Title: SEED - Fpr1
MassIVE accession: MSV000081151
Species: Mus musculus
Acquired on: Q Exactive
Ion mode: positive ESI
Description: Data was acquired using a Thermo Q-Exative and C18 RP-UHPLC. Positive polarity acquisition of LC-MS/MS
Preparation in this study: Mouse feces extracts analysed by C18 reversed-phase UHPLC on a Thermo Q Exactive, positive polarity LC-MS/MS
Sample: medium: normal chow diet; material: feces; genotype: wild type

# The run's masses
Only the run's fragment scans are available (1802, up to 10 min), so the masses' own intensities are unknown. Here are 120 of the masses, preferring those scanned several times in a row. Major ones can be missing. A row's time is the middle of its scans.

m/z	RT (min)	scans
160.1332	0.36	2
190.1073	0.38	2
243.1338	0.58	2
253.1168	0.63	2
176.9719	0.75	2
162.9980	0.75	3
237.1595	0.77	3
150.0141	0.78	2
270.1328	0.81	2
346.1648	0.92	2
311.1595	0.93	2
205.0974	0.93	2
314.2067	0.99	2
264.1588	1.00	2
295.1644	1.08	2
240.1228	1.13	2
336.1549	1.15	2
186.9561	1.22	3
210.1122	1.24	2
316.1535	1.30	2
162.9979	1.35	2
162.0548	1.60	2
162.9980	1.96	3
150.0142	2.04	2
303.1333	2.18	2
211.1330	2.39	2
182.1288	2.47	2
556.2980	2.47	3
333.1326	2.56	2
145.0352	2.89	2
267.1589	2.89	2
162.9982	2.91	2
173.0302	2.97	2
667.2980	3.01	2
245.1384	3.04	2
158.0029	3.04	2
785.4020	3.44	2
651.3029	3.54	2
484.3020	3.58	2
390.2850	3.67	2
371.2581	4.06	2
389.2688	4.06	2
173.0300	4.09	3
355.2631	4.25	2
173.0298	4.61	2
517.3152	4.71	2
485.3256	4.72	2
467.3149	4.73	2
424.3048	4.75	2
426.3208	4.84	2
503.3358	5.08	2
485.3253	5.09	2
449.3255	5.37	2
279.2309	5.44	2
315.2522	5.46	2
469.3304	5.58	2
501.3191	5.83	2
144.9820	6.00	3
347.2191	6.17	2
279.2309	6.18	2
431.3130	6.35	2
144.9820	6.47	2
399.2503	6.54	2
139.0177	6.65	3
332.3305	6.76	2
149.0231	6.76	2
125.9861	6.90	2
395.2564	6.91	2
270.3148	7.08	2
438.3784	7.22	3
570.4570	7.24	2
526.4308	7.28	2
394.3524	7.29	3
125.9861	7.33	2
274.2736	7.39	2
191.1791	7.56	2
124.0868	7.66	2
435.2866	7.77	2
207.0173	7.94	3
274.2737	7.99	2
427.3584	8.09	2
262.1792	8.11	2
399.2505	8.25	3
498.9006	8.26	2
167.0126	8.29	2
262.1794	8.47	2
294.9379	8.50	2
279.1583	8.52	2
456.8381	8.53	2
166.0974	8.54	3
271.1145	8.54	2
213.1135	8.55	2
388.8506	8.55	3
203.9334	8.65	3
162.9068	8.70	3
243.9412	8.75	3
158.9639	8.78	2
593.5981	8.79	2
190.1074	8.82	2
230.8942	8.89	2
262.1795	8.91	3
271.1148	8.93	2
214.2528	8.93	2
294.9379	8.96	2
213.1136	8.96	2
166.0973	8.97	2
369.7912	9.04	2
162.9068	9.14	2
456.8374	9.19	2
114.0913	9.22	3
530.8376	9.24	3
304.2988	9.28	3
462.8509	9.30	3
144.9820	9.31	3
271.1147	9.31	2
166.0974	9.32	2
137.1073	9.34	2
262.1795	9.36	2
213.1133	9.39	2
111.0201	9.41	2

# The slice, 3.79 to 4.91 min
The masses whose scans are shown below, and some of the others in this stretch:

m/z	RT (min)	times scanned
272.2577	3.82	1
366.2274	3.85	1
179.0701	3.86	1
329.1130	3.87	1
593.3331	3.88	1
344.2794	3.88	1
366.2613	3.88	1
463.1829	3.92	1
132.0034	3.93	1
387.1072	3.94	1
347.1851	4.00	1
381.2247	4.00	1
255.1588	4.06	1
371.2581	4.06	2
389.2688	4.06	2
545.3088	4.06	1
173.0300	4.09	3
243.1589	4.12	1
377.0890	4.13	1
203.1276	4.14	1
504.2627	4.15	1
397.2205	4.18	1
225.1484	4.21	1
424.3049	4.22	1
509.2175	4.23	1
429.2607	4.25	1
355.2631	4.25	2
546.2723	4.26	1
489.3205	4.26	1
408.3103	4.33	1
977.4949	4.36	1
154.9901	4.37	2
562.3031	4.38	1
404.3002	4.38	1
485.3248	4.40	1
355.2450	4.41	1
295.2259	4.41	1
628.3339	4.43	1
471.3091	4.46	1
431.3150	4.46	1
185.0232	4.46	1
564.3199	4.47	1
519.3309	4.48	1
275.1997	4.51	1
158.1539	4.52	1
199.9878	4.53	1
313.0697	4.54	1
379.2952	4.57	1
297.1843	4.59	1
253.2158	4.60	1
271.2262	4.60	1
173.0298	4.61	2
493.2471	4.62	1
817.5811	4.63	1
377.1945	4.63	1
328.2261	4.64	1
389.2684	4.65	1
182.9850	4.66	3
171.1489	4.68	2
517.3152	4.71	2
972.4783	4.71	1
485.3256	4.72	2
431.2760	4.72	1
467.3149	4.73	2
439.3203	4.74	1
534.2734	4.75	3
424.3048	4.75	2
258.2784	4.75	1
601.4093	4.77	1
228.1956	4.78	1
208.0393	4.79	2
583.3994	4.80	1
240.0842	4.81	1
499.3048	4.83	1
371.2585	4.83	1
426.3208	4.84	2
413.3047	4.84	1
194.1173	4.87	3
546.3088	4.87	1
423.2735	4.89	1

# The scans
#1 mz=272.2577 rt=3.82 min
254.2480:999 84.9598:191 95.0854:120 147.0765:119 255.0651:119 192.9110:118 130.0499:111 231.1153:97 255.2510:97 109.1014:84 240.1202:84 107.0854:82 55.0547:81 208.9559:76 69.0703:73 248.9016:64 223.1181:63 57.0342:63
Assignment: Composition C16H34NO2+; not identified further.
Fragment ions: 254.2480 C16H32NO+ (loss of H2O); 109.1014 C8H13+; 107.0854 C8H11+; 95.0854 C7H11+; 69.0703 C5H9+; 57.0342 C3H5O+; 55.0547 C4H7+

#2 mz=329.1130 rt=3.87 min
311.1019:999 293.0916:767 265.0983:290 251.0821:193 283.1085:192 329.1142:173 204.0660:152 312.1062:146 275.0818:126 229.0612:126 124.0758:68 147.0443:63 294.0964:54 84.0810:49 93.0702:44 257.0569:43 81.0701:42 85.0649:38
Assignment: C17H17N2O5+; most likely C17H16N2O5 as [M+H]+. No structure assigned. Class: Harmala alkaloids.
Fragment ions: 329.1142 C17H17N2O5+ (precursor); 311.1019 C17H15N2O4+ (loss of H2O); 293.0916 C17H13N2O3+ (loss of 2 H2O); 283.1085 C16H15N2O3+ (loss of CH2O2); 275.0818 C17H11N2O2+ (loss of 3 H2O); 265.0983 C16H13N2O2+ (loss of CH2O2 + H2O); 251.0821 C15H11N2O2+ (loss of C2H6O3); 229.0612 C12H9N2O3+; 204.0660 C11H10NO3+; 147.0443 C9H7O2+; 124.0758 C7H10NO+; 93.0702 C7H9+; 84.0810 C5H10N+; 81.0701 C6H9+
Candidates for C17H16N2O5 [M+H]+, with the chance of each: 17% O=C(O)c1cc2c([nH]c3ccccc32)c(C(=O)CCC(O)CO)n1 (in silico); 83% something else

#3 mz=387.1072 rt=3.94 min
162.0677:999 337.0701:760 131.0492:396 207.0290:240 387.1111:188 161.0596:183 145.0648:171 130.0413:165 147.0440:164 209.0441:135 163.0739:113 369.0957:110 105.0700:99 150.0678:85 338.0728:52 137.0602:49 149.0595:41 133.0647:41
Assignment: Cleomiscosin A, C20H18O8, [M+H]+, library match (level 2). SMILES COc1cc(C2Oc3c(OC)cc4ccc(=O)oc4c3OC2CO)ccc1O. Class: Coumarinolignans.
Fragment ions: 387.1111 C20H19O8+ (precursor); 369.0957 C20H17O7+ (loss of H2O); 337.0701 C19H13O6+; 209.0441 C10H9O5+; 207.0290 C10H7O5+; 162.0677 C10H10O2+•; 161.0596 C10H9O2+; 149.0595 C9H9O2+; 147.0440 C9H7O2+; 145.0648 C10H9O+; 137.0602 C8H9O2+; 133.0647 C9H9O+; 131.0492 C9H7O+; 130.0413 C9H6O+•; 105.0700 C8H9+

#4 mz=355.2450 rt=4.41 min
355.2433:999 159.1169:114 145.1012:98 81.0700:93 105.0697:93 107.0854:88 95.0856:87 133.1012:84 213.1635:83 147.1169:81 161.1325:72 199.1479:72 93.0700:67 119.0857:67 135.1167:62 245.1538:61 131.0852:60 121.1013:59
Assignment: Candidate ion formulas, none certain: C24H35S+, score 0.55. Under C24H35S+: assigned product ions: 213.1635 C16H21+, 199.1479 C15H19+, 161.1325 C12H17+, 159.1169 C12H15+, 147.1169 C11H15+, 145.1012 C11H13+, 135.1167 C10H15+, 133.1012 C10H13+, 131.0852 C10H11+, 121.1013 C9H13+, 119.0857 C9H11+, 107.0854 C8H11+, 105.0697 C8H9+, 95.0856 C7H11+, 93.0700 C7H9+, 81.0700 C6H9+. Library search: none.

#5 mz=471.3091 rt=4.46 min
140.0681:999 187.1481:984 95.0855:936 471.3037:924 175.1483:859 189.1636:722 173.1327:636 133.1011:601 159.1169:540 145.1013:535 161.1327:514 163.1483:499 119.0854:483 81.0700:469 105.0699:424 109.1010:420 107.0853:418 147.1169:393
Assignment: Fragments with one fitting formula: 173.1327 C13H17+, 163.1483 C12H19+, 161.1327 C12H17+, 159.1169 C12H15+, 147.1169 C11H15+, 145.1013 C11H13+, 133.1011 C10H13+, 119.0854 C9H11+, 109.1010 C8H13+, 107.0853 C8H11+, 105.0699 C8H9+, 95.0855 C7H11+, 81.0700 C6H9+. No formula scored well. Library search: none.

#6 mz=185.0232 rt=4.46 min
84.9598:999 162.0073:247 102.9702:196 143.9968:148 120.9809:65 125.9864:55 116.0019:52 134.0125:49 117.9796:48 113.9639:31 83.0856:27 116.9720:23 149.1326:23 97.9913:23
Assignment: Reads as calcium adduct ion (CaC5H9N2O3+).

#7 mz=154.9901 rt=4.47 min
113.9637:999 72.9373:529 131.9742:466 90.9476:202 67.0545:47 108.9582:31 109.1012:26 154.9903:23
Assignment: Reads as inorganic or metal-containing ion.

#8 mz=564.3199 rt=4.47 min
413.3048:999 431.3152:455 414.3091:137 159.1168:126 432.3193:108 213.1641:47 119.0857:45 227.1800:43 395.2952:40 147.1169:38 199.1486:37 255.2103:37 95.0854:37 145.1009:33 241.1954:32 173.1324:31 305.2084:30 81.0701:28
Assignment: C27H50NO9S+; most likely C27H46O9S as [M+NH4]+. No structure assigned.

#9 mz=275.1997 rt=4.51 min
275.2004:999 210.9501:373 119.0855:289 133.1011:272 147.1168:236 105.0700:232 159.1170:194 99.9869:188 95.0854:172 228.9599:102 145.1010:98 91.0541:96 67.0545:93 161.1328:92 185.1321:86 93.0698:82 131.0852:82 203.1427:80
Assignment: Composition C18H27O2+; not identified further.
Fragment ions: 275.2004 C18H27O2+ (precursor); 203.1427 C14H19O+ (loss of C4H8O); 185.1321 C14H17+ (loss of C4H10O2); 161.1328 C12H17+; 159.1170 C12H15+; 147.1168 C11H15+; 145.1010 C11H13+; 133.1011 C10H13+; 131.0852 C10H11+; 119.0855 C9H11+; 105.0700 C8H9+; 95.0854 C7H11+; 93.0698 C7H9+; 91.0541 C7H7+; 67.0545 C5H7+

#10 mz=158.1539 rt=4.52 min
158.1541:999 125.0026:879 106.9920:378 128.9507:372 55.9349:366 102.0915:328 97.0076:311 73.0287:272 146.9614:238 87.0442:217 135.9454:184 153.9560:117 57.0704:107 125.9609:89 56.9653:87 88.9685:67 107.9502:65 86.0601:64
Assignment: Best ion formula, uncertain: C9H20NO+. Some main peaks are unassigned, so the spectrum may be mixed.

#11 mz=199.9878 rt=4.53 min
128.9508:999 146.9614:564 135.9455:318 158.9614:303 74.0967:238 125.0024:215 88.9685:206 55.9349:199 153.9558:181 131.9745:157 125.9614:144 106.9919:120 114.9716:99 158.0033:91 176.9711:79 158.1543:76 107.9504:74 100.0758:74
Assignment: Reads as inorganic or metal-containing ion.

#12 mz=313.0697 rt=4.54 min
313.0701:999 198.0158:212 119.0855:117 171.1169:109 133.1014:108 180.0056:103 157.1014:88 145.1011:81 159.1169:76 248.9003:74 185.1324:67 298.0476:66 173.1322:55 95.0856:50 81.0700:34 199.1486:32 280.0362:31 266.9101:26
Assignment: Fragments with one fitting formula: 157.1014 C12H13+, 145.1011 C11H13+, 119.0855 C9H11+, 95.0856 C7H11+, 81.0700 C6H9+. No formula scored well. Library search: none.

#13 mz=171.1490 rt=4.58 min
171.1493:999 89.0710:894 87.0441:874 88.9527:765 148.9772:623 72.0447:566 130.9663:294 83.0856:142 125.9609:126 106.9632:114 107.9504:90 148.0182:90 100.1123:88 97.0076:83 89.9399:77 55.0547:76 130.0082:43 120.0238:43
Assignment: C9H19N2O+; most likely C9H18N2O as [M+H]+. No structure assigned. Some main peaks are unassigned, so the spectrum may be mixed.

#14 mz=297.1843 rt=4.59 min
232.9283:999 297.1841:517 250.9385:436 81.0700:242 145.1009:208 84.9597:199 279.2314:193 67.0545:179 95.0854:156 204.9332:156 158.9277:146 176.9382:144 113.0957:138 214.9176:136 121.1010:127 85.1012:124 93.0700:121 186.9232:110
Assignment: Composition C20H25O2+; not identified further. A better scan would help confirm this. Some main peaks are unassigned, so the spectrum may be mixed.

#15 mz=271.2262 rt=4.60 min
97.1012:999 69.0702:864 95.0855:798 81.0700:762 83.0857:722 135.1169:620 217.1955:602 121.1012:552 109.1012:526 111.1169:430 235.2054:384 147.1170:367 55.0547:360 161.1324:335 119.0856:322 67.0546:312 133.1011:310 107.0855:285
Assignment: Composition C16H31O3+; not identified further. Class: Fatty Acyls.
Fragment ions: 235.2054 C16H27O+ (loss of 2 H2O); 217.1955 C16H25+ (loss of 3 H2O); 147.1170 C11H15+; 135.1169 C10H15+; 133.1011 C10H13+; 121.1012 C9H13+; 119.0856 C9H11+; 111.1169 C8H15+; 109.1012 C8H13+; 107.0855 C8H11+; 97.1012 C7H13+; 95.0855 C7H11+; 83.0857 C6H11+; 81.0700 C6H9+; 69.0702 C5H9+; 67.0546 C5H7+; 55.0547 C4H7+

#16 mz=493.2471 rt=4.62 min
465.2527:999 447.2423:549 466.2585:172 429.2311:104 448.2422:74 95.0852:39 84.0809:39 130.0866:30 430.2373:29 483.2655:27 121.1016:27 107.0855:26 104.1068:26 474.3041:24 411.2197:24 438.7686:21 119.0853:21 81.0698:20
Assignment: Precursor loses CO to 465.2527, CH2O2 to 447.2423, CH2O2 + H2O to 429.2311. Candidate ion formulas, none certain: C32H33N2O3+, score 0.57. Top candidate: [M+H]+ of C32H32N2O3. Under C32H33N2O3+: assigned ions: 465.2527 C31H33N2O2+, 447.2423 C31H31N2O+, 429.2311 C31H29N2+. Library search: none.

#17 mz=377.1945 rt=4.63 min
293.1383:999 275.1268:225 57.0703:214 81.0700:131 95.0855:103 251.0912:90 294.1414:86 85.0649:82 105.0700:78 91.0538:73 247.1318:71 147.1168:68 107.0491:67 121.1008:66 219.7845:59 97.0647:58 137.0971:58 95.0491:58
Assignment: C19H30NaO6+; most likely C19H30O6 as [M+Na]+. No structure assigned. A better scan would help confirm this.
Fragment ions: 293.1383 C16H21O5+; 275.1268 C16H19O4+; 251.0912 C13H15O5+; 247.1318 C15H19O3+; 147.1168 C11H15+; 137.0971 C9H13O+; 121.1008 C9H13+; 107.0491 C7H7O+; 105.0700 C8H9+; 97.0647 C6H9O+; 95.0855 C7H11+; 95.0491 C6H7O+; 91.0538 C7H7+; 85.0649 C5H9O+; 81.0700 C6H9+; 57.0703 C4H9+

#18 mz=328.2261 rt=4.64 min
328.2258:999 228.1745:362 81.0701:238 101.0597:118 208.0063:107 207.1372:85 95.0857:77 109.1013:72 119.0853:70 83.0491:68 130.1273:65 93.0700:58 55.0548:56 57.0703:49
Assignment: Best ion formula, uncertain: C21H30NO2+.
Fragment ions: 328.2258 C21H30NO2+ (precursor); 228.1745 C16H22N+; 207.1372 C13H19O2+; 119.0853 C9H11+; 109.1013 C8H13+; 101.0597 C5H9O2+; 95.0857 C7H11+; 93.0700 C7H9+; 83.0491 C5H7O+; 81.0701 C6H9+; 57.0703 C4H9+; 55.0548 C4H7+

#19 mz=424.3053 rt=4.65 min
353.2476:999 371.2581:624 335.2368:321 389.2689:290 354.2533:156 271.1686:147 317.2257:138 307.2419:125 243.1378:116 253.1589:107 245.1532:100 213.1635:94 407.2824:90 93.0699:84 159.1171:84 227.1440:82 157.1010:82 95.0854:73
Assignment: Likely CC(CCC(=O)O)C1CCC2C3C(=O)C(O)C4CC(O)CCC4(C)C3CCC12C or a close isomer (C24H38O5, [M+NH4]+). Class: Steroids and steroid derivatives.
Fragment ions: 389.2689 C24H37O4+ (loss of H2O + NH3); 371.2581 C24H35O3+ (loss of 2 H2O + NH3); 353.2476 C24H33O2+; 335.2368 C24H31O+; 307.2419 C23H31+; 227.1440 C16H19O+; 213.1635 C16H21+; 159.1171 C12H15+; 157.1010 C12H13+; 95.0854 C7H11+; 93.0699 C7H9+
Candidates for C24H38O5 [M+NH4]+, with the chance of each: 14% CC(CCC(=O)O)C1CCC2C3C(=O)C(O)C4CC(O)CCC4(C)C3CCC12C; 86% something else

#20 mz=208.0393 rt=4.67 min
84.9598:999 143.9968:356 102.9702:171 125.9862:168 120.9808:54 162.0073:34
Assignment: Reads as calcium adduct ion (CaC7H10N3O2+).

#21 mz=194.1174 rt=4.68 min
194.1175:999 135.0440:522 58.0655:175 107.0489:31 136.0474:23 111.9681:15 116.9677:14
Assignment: [M]+ of C11H16NO2; best candidate, uncertain: (4-carboxyphenyl)methyl-trimethylazanium, C[N+](C)(C)Cc1ccc(C(=O)O)cc1.
Fragment ions: 194.1175 C11H16NO2+ (precursor); 135.0440 C8H7O2+ (loss of C3H9N); 107.0489 C7H7O+ (loss of C4H9NO); 58.0655 C3H8N+
Candidates for C11H16NO2 [M]+, with the chance of each: 58% (4-carboxyphenyl)methyl-trimethylazanium, C[N+](C)(C)Cc1ccc(C(=O)O)cc1; 6% (3-carboxyphenyl)methyl-trimethylazanium, C[N+](C)(C)Cc1cccc(C(=O)O)c1; 36% something else

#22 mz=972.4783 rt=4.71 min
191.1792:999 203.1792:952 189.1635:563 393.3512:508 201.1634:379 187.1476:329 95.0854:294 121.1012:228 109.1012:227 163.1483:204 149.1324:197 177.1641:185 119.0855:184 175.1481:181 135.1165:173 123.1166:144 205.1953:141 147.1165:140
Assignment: C47H74NO20+; most likely C47H70O20 as [M+NH4]+. No structure assigned. Class: Prenol lipids.
Fragment ions: 393.3512 C29H45+; 205.1953 C15H25+; 203.1792 C15H23+; 201.1634 C15H21+; 191.1792 C14H23+; 189.1635 C14H21+; 187.1476 C14H19+; 177.1641 C13H21+; 175.1481 C13H19+; 163.1483 C12H19+; 149.1324 C11H17+; 147.1165 C11H15+; 135.1165 C10H15+; 123.1166 C9H15+; 121.1012 C9H13+; 119.0855 C9H11+; 109.1012 C8H13+; 95.0854 C7H11+
Candidates for C47H70O20 [M+NH4]+, with the chance of each: 24% CC1(C)CCC2(C(=O)OC3OC(CO)C(O)C(O)C3O)CCC3(C)C(=CCC4C5(C)CCC(OC6OC(C(=O)O)C7OC(O)(C(=O)O)C(OCC(=O)O)OC7C6O)C(C)(C)C5CCC43C)C2C1; 7% CC1(C)CCC2(C(=O)OC3OC(CO)C(O)C(O)C3O)CCC3(C)C(=CCC4C5(C)CCC(OC6OC(C(=O)O)C(O)C7OC(O)(C(=O)O)C(OCC(=O)O)OC67)C(C)(C)C5CCC43C)C2C1; 69% something else

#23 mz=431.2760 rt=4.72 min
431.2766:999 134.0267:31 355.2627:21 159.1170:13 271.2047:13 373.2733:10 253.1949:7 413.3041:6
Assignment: Composition C24H40NaO5+; not identified further. Class: Steroids and steroid derivatives.
Fragment ions: 431.2766 C24H40NaO5+ (precursor); 373.2733 C24H37O3+; 355.2627 C24H35O2+; 271.2047 C19H27O+; 159.1170 C12H15+

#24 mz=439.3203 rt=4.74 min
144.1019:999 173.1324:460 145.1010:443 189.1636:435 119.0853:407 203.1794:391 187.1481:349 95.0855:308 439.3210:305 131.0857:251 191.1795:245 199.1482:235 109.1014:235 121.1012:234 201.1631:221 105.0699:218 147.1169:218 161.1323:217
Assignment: Composition C29H43O3+; not identified further.
Fragment ions: 439.3210 C29H43O3+ (precursor); 203.1794 C15H23+; 201.1631 C15H21+; 199.1482 C15H19+; 191.1795 C14H23+; 189.1636 C14H21+; 187.1481 C14H19+; 173.1324 C13H17+; 161.1323 C12H17+; 147.1169 C11H15+; 145.1010 C11H13+; 131.0857 C10H11+; 121.1012 C9H13+; 119.0853 C9H11+; 109.1014 C8H13+; 105.0699 C8H9+; 95.0855 C7H11+

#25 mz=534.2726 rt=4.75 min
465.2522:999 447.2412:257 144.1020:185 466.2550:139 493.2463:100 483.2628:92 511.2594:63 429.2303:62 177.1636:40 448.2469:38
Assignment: Candidate ion formulas, none certain: C25H44NO9S+, score 0.62. Top candidate: [M+H]+ of C25H43NO9S. Under C25H44NO9S+: fragment formulas: 493.2463 C23H41O9S+, 465.2522 C22H41O8S+, 447.2412 C22H39O7S+, 429.2303 C22H37O6S+, 177.1636 C13H21+, 144.1020 C7H14NO2+. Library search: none.

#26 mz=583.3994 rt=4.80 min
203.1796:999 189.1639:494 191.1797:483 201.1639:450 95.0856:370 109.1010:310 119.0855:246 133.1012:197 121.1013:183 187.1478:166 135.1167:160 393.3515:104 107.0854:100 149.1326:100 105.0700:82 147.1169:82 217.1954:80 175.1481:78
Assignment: Best ion formula, uncertain: C36H55O6+.
Fragment ions: 393.3515 C29H45+; 217.1954 C16H25+; 203.1796 C15H23+; 201.1639 C15H21+; 191.1797 C14H23+; 189.1639 C14H21+; 187.1478 C14H19+; 175.1481 C13H19+; 149.1326 C11H17+; 147.1169 C11H15+; 135.1167 C10H15+; 133.1012 C10H13+; 121.1013 C9H13+; 119.0855 C9H11+; 109.1010 C8H13+; 107.0854 C8H11+; 105.0700 C8H9+; 95.0856 C7H11+

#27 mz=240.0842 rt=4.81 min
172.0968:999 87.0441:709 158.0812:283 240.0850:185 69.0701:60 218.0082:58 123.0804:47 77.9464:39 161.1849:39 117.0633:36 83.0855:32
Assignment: Best ion formula, uncertain: C9H15NNaO5+. Another ion of the same compound would help confirm this.
Fragment ions: 240.0850 C9H15NNaO5+ (precursor); 172.0968 C8H14NO3+ (loss of CHNaO2); 158.0812 C7H12NO3+ (loss of C2H3NaO2); 123.0804 C8H11O+; 87.0441 C4H7O2+; 69.0701 C5H9+

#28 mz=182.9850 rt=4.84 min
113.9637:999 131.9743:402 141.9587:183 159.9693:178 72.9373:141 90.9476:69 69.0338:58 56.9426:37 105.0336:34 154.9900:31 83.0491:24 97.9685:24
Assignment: Reads as inorganic or metal-containing ion.

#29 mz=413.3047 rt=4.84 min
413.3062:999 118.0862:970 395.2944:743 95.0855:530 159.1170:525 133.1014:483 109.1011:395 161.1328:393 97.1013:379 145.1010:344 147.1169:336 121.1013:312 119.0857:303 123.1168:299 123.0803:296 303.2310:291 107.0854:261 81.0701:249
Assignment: Composition C27H41O3+; not identified further. Class: Steroids and steroid derivatives.
Fragment ions: 413.3062 C27H41O3+ (precursor); 395.2944 C27H39O2+ (loss of H2O); 303.2310 C20H31O2+; 161.1328 C12H17+; 159.1170 C12H15+; 147.1169 C11H15+; 145.1010 C11H13+; 133.1014 C10H13+; 123.1168 C9H15+; 123.0803 C8H11O+; 121.1013 C9H13+; 119.0857 C9H11+; 109.1011 C8H13+; 107.0854 C8H11+; 97.1013 C7H13+; 95.0855 C7H11+; 81.0701 C6H9+
Candidates for C27H40O3 [M+H]+, with the chance of each: 10% Calcipotriol, C=C1C(=CC=C2CCCC3(C)C2CCC3C(C)C=CC(O)C2CC2)CC(O)CC1O; 90% something else

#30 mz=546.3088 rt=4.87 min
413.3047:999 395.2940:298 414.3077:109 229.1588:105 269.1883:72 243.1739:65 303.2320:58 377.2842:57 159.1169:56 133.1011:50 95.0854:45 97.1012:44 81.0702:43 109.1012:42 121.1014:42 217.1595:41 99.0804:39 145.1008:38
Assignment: Best ion formula, uncertain: C27H48NO8S+.

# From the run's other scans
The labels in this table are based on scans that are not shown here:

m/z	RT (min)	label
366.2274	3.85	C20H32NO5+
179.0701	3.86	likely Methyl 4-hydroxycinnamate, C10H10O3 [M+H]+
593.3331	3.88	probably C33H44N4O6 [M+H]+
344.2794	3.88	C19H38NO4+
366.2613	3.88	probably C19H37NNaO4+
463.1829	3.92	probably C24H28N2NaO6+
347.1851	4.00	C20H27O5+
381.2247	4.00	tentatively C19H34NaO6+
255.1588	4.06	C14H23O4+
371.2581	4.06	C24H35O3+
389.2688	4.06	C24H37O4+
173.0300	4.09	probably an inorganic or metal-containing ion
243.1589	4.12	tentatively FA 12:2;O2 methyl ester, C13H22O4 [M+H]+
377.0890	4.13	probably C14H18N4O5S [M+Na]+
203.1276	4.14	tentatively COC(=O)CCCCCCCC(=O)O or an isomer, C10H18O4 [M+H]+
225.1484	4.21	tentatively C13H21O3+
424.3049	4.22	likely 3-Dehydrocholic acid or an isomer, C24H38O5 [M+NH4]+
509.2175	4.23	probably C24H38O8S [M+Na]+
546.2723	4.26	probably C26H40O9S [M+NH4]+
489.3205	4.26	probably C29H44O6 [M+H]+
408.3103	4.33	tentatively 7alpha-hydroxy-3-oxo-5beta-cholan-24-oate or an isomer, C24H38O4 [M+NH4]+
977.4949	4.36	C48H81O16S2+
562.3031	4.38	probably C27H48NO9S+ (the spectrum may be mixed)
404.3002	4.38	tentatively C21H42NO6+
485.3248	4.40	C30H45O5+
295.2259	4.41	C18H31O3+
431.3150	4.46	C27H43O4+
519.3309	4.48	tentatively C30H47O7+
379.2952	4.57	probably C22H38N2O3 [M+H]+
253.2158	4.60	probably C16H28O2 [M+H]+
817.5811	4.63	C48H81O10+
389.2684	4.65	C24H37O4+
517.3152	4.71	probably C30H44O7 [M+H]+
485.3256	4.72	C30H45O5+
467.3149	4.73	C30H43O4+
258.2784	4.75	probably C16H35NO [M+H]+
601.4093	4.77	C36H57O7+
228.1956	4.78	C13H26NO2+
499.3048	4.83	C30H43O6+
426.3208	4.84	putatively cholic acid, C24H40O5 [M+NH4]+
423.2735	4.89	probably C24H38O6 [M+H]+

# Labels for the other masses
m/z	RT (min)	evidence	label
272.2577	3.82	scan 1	C16H34NO2+
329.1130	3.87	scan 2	probably C17H16N2O5 [M+H]+
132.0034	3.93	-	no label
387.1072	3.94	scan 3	putatively Cleomiscosin A, C20H18O8 [M+H]+
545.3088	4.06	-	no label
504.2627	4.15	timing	probably [M+NH4]+ of the molecule that gives 509.2175 (C24H38O8S)
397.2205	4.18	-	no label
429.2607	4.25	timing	probably [M+Na]+ of the molecule that gives 424.3049 (likely 3-Dehydrocholic acid or an isomer)
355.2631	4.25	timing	probably [M+H-2H2O]+ of the molecule that gives 408.3103 (tentatively 7alpha-hydroxy-3-oxo-5beta-cholan-24-oate or an isomer)
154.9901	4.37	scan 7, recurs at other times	probably an inorganic or metal-containing ion (perhaps background, or a peak's tail)
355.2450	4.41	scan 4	no label
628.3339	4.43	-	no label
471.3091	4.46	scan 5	no label
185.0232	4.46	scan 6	probably a calcium adduct ion
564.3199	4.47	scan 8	probably C27H46O9S [M+NH4]+
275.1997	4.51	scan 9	C18H27O2+
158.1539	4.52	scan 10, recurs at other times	tentatively C9H20NO+ (the spectrum may be mixed) (perhaps background, or a peak's tail)
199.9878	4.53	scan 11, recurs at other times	probably an inorganic or metal-containing ion (perhaps background, or a peak's tail)
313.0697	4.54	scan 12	no label
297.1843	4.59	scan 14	probably C20H25O2+ (the spectrum may be mixed)
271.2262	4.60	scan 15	C16H31O3+
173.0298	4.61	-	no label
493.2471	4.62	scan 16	no label
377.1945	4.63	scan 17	probably C19H30O6 [M+Na]+
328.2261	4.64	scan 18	tentatively C21H30NO2+
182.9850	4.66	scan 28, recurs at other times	probably an inorganic or metal-containing ion (perhaps background, or a peak's tail)
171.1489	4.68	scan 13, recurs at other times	probably C9H18N2O [M+H]+ (the spectrum may be mixed) (perhaps background, or a peak's tail)
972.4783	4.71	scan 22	probably C47H70O20 [M+NH4]+
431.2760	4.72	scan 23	C24H40NaO5+
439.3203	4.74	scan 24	C29H43O3+
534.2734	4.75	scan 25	no label
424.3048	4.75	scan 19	likely CC(CCC(=O)O)C1CCC2C3C(=O)C(O)C4CC(O)CCC4(C)C3CCC12C or an isomer, C24H38O5 [M+NH4]+
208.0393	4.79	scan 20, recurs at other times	probably a calcium adduct ion (perhaps background, or a peak's tail)
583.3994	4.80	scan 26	tentatively C36H55O6+
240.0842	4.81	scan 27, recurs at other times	tentatively C9H15NNaO5+ (perhaps background, or a peak's tail)
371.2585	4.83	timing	probably [M+H-2H2O]+ of the molecule that gives 424.3048 (C24H38O5)
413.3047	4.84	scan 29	C27H41O3+
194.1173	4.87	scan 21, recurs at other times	tentatively (4-carboxyphenyl)methyl-trimethylazanium, C11H16NO2 [M]+, usually a lab contaminant (perhaps background, or a peak's tail)
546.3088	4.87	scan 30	tentatively C27H48NO8S+

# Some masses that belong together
- At 4.22 min, 2 masses probably come from one molecule, likely 3-Dehydrocholic acid or an isomer (C24H38O5): 424.3049 [M+NH4]+ and 429.2607 [M+Na]+.
- At 4.23 min, 2 masses probably come from one molecule, C24H38O8S: 509.2175 [M+Na]+ and 504.2627 [M+NH4]+.
- At 4.33 min, 2 masses probably come from one molecule, tentatively 7alpha-hydroxy-3-oxo-5beta-cholan-24-oate or an isomer (C24H38O4): 408.3103 [M+NH4]+ and 355.2631 [M+H-2H2O]+.
- At 4.75 min, 2 masses probably come from one molecule, likely CC(CCC(=O)O)C1CCC2C3C(=O)C(O)C4CC(O)CCC4(C)C3CCC12C or an isomer (C24H38O5): 424.3048 [M+NH4]+ and 371.2585 [M+H-2H2O]+.